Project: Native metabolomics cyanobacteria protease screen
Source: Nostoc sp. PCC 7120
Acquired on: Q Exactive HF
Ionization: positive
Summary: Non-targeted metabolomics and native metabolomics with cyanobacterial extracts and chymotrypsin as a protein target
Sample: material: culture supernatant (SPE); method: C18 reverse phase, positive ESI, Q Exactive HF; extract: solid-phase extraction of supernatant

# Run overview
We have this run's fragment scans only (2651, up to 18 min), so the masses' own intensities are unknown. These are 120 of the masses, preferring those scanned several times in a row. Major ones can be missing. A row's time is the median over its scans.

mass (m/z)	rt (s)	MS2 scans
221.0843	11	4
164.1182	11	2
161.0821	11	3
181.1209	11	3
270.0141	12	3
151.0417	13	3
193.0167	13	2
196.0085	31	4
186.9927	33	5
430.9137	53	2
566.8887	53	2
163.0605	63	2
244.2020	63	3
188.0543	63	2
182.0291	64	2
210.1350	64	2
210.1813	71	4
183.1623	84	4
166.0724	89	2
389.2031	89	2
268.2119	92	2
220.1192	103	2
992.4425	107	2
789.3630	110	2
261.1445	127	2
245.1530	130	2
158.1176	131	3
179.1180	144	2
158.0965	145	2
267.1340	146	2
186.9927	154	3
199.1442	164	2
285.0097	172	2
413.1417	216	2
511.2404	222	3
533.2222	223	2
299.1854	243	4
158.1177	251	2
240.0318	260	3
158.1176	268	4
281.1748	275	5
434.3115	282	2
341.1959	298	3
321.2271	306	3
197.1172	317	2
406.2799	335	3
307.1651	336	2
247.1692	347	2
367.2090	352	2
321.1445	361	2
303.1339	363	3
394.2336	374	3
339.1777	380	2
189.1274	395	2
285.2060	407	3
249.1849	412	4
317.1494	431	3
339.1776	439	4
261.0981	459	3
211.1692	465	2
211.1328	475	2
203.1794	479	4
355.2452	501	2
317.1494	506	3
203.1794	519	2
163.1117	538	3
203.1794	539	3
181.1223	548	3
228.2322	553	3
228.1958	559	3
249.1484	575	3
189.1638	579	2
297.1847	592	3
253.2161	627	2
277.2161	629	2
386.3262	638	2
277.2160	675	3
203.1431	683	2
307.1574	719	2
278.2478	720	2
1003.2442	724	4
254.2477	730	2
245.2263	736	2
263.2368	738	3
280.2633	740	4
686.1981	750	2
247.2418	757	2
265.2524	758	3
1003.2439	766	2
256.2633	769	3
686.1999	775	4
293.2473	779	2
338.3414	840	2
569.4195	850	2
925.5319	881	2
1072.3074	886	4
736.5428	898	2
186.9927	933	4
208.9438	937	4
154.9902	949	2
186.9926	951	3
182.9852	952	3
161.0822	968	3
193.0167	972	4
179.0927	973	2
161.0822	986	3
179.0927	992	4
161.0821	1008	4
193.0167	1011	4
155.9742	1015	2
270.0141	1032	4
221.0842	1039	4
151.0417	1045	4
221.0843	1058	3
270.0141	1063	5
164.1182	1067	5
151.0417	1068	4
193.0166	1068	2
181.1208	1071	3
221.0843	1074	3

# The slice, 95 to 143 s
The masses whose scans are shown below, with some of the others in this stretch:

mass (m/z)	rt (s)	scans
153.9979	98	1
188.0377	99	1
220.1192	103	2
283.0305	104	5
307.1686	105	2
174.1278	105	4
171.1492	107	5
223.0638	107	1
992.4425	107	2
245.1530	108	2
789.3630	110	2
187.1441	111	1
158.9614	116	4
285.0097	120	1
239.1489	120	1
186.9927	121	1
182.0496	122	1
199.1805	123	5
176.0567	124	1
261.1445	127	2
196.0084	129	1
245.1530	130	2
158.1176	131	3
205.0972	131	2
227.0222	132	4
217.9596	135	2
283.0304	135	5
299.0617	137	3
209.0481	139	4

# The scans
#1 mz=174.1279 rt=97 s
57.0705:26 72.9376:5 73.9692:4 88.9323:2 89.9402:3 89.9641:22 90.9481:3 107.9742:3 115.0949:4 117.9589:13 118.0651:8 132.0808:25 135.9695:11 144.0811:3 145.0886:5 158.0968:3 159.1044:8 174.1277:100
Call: [M+H]+ of C12H15N; best candidate, uncertain: 2,2,4-Trimethyl-1,2-dihydroquinoline, CC1=CC(C)(C)Nc2ccccc21. Confidence 0.64.
Ranked candidates for C12H15N [M+H]+: 2,2,4-Trimethyl-1,2-dihydroquinoline, CC1=CC(C)(C)Nc2ccccc21 (0.64); 3-tert-butyl-1H-indole, CC(C)(C)c1c[nH]c2ccccc12 (0.06); 2-tert-butyl-3H-indole, CC(C)(C)C1=Nc2ccccc2C1 (0.04); something else (0.26)
Peak formulas, by exact mass: 174.1277 precursor; 159.1044 C11H13N+•; 158.0968 C11H12N+; 145.0886 C10H11N+•; 144.0811 C10H10N+; 132.0808 C9H10N+; 118.0651 C8H8N+; 57.0705 C4H9+

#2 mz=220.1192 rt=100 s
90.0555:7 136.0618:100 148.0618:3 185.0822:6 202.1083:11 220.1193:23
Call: Best structure, with high confidence: Zeatin, CC(=CCNc1nc[nH]c2ncnc1-2)CO (C10H13N5O, [M+H]+). Confidence 0.93. Likely class: Imidazopyrimidines.
Ranked candidates for C10H13N5O [M+H]+: Zeatin, CC(=CCNc1nc[nH]c2ncnc1-2)CO (0.93); something else (0.07)
Peak formulas, by exact mass: 220.1193 precursor; 202.1083 C10H12N5+; 185.0822 C10H9N4+; 136.0618 C5H6N5+ protonated adenine

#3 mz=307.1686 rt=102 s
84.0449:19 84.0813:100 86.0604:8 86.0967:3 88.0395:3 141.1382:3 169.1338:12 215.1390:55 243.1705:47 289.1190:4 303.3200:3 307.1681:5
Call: Candidate ion formulas, none certain: C13H27N2O4S+, score 0.82. The first would be C13H26N2O4S as [M+H]+. If C13H27N2O4S+: fragments: 243.1705 C12H23N2O3+, 215.1390 C10H19N2O3+, 169.1338 C9H17N2O+, 86.0604 C4H8NO+, 84.0813 C5H10N+, 84.0449 C4H6NO+.

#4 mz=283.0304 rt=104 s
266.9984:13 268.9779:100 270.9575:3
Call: Reads as inorganic or metal-containing ion. Confidence 0.80.

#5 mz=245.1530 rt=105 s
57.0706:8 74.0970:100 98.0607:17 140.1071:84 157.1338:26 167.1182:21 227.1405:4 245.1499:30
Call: Low-mass fragments fit 74.0970 C4H12N+.

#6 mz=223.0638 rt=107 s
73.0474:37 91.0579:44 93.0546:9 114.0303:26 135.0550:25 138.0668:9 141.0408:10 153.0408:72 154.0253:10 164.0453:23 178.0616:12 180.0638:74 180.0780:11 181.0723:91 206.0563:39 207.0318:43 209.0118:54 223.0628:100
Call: Low-mass fragments fit 138.0668 C6H8N3O+, 93.0546 C3H9O3+.

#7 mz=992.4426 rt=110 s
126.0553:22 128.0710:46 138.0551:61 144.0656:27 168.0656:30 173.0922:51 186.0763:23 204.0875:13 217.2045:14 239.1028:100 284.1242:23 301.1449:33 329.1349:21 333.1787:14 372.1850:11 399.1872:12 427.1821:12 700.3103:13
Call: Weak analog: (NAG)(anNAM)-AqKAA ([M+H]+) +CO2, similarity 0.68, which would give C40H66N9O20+. Low-mass fragments fit 173.0922 C7H13N2O3+, 168.0656 C8H10NO3+, 144.0656 C6H10NO3+, 138.0551 C7H8NO2+, 128.0710 C6H10NO2+, 126.0553 C6H8NO2+.

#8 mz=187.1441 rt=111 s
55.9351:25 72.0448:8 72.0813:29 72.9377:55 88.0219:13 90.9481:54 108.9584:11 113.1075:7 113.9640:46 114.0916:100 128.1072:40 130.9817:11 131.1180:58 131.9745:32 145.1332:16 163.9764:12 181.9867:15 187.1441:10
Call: Ion C9H19N2O2+, likely [M+H]+ of C9H18N2O2; structure open. Much of the strong signal is not assigned to this ion.

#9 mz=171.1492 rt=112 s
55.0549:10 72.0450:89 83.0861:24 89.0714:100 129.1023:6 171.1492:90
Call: Ion C9H19N2O+, likely [M+H]+ of C9H18N2O; structure open. Confidence 0.90.
Ranked candidates for C9H18N2O [M+H]+: 3-Cyclohexyl-1,1-dimethylurea, CN(C)C(=O)NC1CCCCC1 (0.28); something else (0.72)
Peak formulas, by exact mass: 171.1492 precursor; 129.1023 C6H13N2O+; 89.0714 C3H9N2O+; 83.0861 C6H11+; 72.0450 C3H6NO+; 55.0549 C4H7+

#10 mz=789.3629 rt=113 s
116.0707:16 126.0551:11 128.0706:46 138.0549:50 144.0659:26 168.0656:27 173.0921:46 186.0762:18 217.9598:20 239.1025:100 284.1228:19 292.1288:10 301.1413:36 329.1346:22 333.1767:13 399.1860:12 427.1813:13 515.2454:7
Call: Low-mass fragments fit 173.0921 C7H13N2O3+, 168.0656 C8H10NO3+, 144.0659 C6H10NO3+, 138.0549 C7H8NO2+, 128.0706 C6H10NO2+, 126.0551 C6H8NO2+, 116.0707 C5H10NO2+.

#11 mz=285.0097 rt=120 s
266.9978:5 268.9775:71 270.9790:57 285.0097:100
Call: Reads as inorganic or metal-containing ion. Confidence 0.80.

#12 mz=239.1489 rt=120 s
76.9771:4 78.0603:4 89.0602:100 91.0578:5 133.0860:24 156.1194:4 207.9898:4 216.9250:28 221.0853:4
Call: [M+H]+ of C10H22O6; best candidate, uncertain: pentaethylene glycol, OCCOCCOCCOCCOCCO. Confidence 0.51.
Ranked candidates for C10H22O6 [M+H]+: pentaethylene glycol, OCCOCCOCCOCCOCCO (0.51); something else (0.49)
Peak formulas, by exact mass: 133.0860 C6H13O3+; 89.0602 C4H9O2+

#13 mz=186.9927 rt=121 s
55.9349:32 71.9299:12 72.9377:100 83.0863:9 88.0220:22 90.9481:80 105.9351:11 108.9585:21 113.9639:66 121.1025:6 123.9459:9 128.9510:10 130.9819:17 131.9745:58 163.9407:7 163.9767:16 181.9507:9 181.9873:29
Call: Reads as inorganic or metal-containing ion. Confidence 0.80.

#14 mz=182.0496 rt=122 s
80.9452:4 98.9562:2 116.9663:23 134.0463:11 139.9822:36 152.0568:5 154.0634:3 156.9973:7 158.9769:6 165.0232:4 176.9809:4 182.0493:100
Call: Ion formula C6H8N5S+; adduct and structure open.

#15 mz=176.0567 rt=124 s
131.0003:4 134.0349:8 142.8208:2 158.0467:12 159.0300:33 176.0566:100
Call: [M+H]+ of C7H5N5O, probably N#Cc1c[nH]c2nc(N)[nH]c(=O)c12. Confidence 0.75.
Ranked candidates for C7H5N5O [M+H]+: N#Cc1c[nH]c2nc(N)[nH]c(=O)c12 (0.75); 2-amino-8-ethynyl-1,7-dihydropurin-6-one, C#Cc1nc2nc(N)[nH]c(=O)c2[nH]1 (0.06); something else (0.19)
Peak formulas, by exact mass: 176.0566 precursor; 158.0467 C7H4N5+; 134.0349 C6H4N3O+

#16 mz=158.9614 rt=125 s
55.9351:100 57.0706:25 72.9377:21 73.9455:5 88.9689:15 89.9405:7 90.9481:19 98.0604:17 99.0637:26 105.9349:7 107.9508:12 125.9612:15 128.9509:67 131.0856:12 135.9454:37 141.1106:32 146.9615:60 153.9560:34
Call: Reads as salt cluster ion. Confidence 0.80.

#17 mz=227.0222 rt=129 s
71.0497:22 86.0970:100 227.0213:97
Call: Reads as inorganic or metal-containing ion. This scan alone may not settle the call. Confidence 0.78.

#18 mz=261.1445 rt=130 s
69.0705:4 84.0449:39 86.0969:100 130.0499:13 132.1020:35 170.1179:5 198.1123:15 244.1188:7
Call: gamma-Glutamylleucine, C11H20N2O5, [M+H]+, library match (level 2). SMILES CC(C)CC(NC(=O)CCC(N)C(=O)O)C(=O)O Isomers are not excluded. Class: Organic acids and derivatives > Carboxylic acids and derivatives.
Peak formulas, by exact mass: 244.1188 C11H18NO5+; 198.1123 C10H16NO3+; 170.1179 C9H16NO2+; 132.1020 C6H14NO2+; 130.0499 C5H8NO3+; 86.0969 C5H12N+; 84.0449 C4H6NO+

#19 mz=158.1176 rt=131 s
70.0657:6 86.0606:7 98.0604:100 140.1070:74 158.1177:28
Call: Ion C8H16NO2+, likely [M+H]+ of C8H15NO2; structure open. Confidence 0.97. Likely class: Pyrrolidines.
Ranked candidates for C8H15NO2 [M+H]+: 1-(4-hydroxybutyl)pyrrolidin-2-one, O=C1CCCN1CCCCO (0.43); something else (0.57)
Peak formulas, by exact mass: 158.1177 precursor; 140.1070 C8H14NO+; 98.0604 C5H8NO+; 86.0606 C4H8NO+; 70.0657 C4H8N+

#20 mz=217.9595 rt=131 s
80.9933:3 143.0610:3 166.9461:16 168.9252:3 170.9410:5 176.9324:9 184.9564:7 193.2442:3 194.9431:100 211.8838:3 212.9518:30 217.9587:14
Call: Reads as inorganic or metal-containing ion. Confidence 0.80.

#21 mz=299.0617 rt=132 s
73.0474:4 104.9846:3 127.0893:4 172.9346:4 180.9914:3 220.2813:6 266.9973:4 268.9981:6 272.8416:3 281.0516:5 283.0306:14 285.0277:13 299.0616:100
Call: Reads as metal adduct ion. Confidence 0.52.

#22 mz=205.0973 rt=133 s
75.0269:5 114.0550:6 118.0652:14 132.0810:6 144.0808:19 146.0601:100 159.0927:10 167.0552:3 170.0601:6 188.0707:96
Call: [M+H]+, C11H12N2O2, NC(Cc1c[nH]c2ccccc12)C(=O)O, Tryptophan [level 2] Alternative with the same formula: O=C(O)CNCc1c[nH]c2ccccc12. Class: Indoles and derivatives.
Peak formulas, by exact mass: 188.0707 C11H10NO2+; 170.0601 C11H8NO+; 159.0927 C10H11N2+; 146.0601 C9H8NO+; 144.0808 C10H10N+; 132.0810 C9H10N+; 118.0652 C8H8N+

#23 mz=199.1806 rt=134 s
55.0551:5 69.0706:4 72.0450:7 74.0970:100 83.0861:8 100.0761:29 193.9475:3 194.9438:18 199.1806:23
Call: Ion C11H23N2O+, likely [M+H]+ of C11H22N2O; structure open. Confidence 0.95. Likely class: Organic carbonic acids and derivatives.
Ranked candidates for C11H22N2O [M+H]+: 3-cyclohexyl-1,1-diethylurea, CCN(CC)C(=O)NC1CCCCC1 (0.20); something else (0.80)
Peak formulas, by exact mass: 199.1806 precursor; 100.0761 C5H10NO+; 83.0861 C6H11+; 74.0970 C4H12N+; 72.0450 C3H6NO+; 55.0551 C4H7+

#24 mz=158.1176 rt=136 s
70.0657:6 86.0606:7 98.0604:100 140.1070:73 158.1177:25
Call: Ion C8H16NO2+, likely [M+H]+ of C8H15NO2; structure open. Confidence 0.97. Likely class: Pyrrolidines.
Ranked candidates for C8H15NO2 [M+H]+: 1-(4-hydroxybutyl)pyrrolidin-2-one, O=C1CCCN1CCCCO (0.43); something else (0.57)
Peak formulas, by exact mass: 158.1177 precursor; 140.1070 C8H14NO+; 98.0604 C5H8NO+; 86.0606 C4H8NO+; 70.0657 C4H8N+

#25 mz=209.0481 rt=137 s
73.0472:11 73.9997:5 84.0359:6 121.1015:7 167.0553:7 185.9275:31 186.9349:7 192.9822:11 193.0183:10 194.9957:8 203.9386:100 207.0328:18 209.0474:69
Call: Reads as inorganic or metal-containing ion. This scan alone may not settle the call. Confidence 0.78.

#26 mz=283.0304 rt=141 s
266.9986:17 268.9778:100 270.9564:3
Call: Reads as inorganic or metal-containing ion. Confidence 0.80.

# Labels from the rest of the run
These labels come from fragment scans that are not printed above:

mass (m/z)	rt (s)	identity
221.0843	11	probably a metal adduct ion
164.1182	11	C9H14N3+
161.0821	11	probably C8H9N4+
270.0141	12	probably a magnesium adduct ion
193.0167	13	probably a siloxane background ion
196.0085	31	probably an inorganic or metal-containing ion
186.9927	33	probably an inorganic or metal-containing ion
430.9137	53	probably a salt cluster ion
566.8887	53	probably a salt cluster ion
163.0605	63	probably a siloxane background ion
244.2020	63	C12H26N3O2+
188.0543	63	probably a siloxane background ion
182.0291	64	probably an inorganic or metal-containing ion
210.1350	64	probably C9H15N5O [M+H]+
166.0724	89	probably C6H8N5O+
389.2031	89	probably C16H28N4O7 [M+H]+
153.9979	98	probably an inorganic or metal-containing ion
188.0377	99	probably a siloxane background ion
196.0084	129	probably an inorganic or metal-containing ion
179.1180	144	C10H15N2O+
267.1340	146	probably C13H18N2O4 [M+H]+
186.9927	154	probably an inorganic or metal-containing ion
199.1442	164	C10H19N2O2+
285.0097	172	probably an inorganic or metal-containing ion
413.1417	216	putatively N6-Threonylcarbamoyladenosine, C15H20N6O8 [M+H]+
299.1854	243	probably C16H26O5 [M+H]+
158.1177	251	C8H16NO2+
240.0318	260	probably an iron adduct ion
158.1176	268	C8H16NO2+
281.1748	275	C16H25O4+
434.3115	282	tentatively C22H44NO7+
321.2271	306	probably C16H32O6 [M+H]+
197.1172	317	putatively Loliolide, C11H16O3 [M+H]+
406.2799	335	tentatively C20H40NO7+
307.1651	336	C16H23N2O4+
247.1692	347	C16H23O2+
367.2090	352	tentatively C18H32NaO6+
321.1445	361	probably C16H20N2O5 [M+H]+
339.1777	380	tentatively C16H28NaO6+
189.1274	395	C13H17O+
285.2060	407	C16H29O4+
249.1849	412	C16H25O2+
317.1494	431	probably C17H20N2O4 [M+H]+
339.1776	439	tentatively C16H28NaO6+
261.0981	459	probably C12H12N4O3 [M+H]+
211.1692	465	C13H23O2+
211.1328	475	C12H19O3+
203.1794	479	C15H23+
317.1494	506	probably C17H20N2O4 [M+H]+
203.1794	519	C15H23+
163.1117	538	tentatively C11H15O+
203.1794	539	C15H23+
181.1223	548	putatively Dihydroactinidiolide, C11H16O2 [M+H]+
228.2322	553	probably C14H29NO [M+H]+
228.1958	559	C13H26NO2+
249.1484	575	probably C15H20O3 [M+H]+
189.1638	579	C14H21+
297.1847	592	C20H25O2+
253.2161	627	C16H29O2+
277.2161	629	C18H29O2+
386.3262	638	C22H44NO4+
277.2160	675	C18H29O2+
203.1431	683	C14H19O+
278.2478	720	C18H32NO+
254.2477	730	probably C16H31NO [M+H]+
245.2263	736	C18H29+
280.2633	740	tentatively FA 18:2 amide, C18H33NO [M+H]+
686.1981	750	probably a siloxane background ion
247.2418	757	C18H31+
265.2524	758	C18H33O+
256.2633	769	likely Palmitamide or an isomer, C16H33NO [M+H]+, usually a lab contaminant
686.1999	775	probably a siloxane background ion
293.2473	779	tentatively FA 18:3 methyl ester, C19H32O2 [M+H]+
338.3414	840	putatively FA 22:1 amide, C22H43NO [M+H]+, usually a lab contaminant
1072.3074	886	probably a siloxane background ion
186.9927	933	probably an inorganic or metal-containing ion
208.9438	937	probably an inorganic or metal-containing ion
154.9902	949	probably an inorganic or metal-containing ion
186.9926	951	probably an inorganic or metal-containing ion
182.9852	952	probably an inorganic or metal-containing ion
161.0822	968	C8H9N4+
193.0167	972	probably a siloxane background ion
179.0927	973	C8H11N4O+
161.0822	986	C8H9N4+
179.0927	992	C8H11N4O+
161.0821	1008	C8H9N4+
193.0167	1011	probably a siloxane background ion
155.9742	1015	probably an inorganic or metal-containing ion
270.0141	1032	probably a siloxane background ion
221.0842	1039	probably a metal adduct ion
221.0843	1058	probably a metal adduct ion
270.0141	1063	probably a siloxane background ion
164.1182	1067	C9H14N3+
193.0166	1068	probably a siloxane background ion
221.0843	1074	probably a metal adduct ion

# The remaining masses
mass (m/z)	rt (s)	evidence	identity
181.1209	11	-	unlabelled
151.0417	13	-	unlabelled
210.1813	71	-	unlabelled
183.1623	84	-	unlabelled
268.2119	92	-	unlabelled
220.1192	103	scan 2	Zeatin, C10H13N5O [M+H]+
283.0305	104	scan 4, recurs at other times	probably an inorganic or metal-containing ion (perhaps background, or a peak's tail)
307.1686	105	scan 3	unlabelled
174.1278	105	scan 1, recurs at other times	tentatively 2,2,4-Trimethyl-1,2-dihydroquinoline, C12H15N [M+H]+, usually a lab contaminant (perhaps background, or a peak's tail)
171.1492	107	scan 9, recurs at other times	probably C9H18N2O [M+H]+ (perhaps background, or a peak's tail)
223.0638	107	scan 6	unlabelled
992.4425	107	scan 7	unlabelled
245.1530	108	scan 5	unlabelled
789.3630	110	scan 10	unlabelled
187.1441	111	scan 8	probably C9H18N2O2 [M+H]+ (the spectrum may be mixed)
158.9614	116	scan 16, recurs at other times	probably a salt cluster ion (perhaps background, or a peak's tail)
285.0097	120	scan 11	probably an inorganic or metal-containing ion
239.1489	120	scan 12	tentatively pentaethylene glycol, C10H22O6 [M+H]+, usually a lab contaminant
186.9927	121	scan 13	probably an inorganic or metal-containing ion
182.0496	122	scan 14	probably C6H8N5S+
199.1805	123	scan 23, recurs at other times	probably C11H22N2O [M+H]+ (perhaps background, or a peak's tail)
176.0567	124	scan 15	likely N#Cc1c[nH]c2nc(N)[nH]c(=O)c12, C7H5N5O [M+H]+
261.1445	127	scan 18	putatively gamma-Glutamylleucine or an isomer, C11H20N2O5 [M+H]+
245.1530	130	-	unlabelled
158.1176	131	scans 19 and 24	probably C8H15NO2 [M+H]+
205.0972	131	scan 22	putatively Tryptophan or an isomer, C11H12N2O2 [M+H]+
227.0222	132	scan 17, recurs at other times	probably an inorganic or metal-containing ion (perhaps background, or a peak's tail)
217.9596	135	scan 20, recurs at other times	probably an inorganic or metal-containing ion (perhaps background, or a peak's tail)
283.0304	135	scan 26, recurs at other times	probably an inorganic or metal-containing ion (perhaps background, or a peak's tail)
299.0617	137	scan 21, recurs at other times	probably a metal adduct ion (perhaps background, or a peak's tail)
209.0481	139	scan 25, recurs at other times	probably an inorganic or metal-containing ion (perhaps background, or a peak's tail)
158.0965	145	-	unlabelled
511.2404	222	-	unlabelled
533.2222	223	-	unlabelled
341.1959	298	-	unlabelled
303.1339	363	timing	probably [M+H-H2O]+ of the molecule that gives 321.1445 (C16H20N2O5)
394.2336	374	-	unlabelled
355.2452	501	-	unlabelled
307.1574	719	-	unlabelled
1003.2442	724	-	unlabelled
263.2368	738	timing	probably [M+H-NH3]+ of the molecule that gives 280.2633 (tentatively FA 18:2 amide)
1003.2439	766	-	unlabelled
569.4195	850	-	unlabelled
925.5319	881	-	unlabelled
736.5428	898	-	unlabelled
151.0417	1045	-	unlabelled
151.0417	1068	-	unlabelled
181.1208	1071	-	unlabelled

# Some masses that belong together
- At 361 s, 2 masses probably come from one molecule, C16H20N2O5: 321.1445 [M+H]+ and 303.1339 [M+H-H2O]+.
- At 740 s, 2 masses probably come from one molecule, tentatively FA 18:2 amide (C18H33NO): 280.2633 [M+H]+ and 263.2368 [M+H-NH3]+.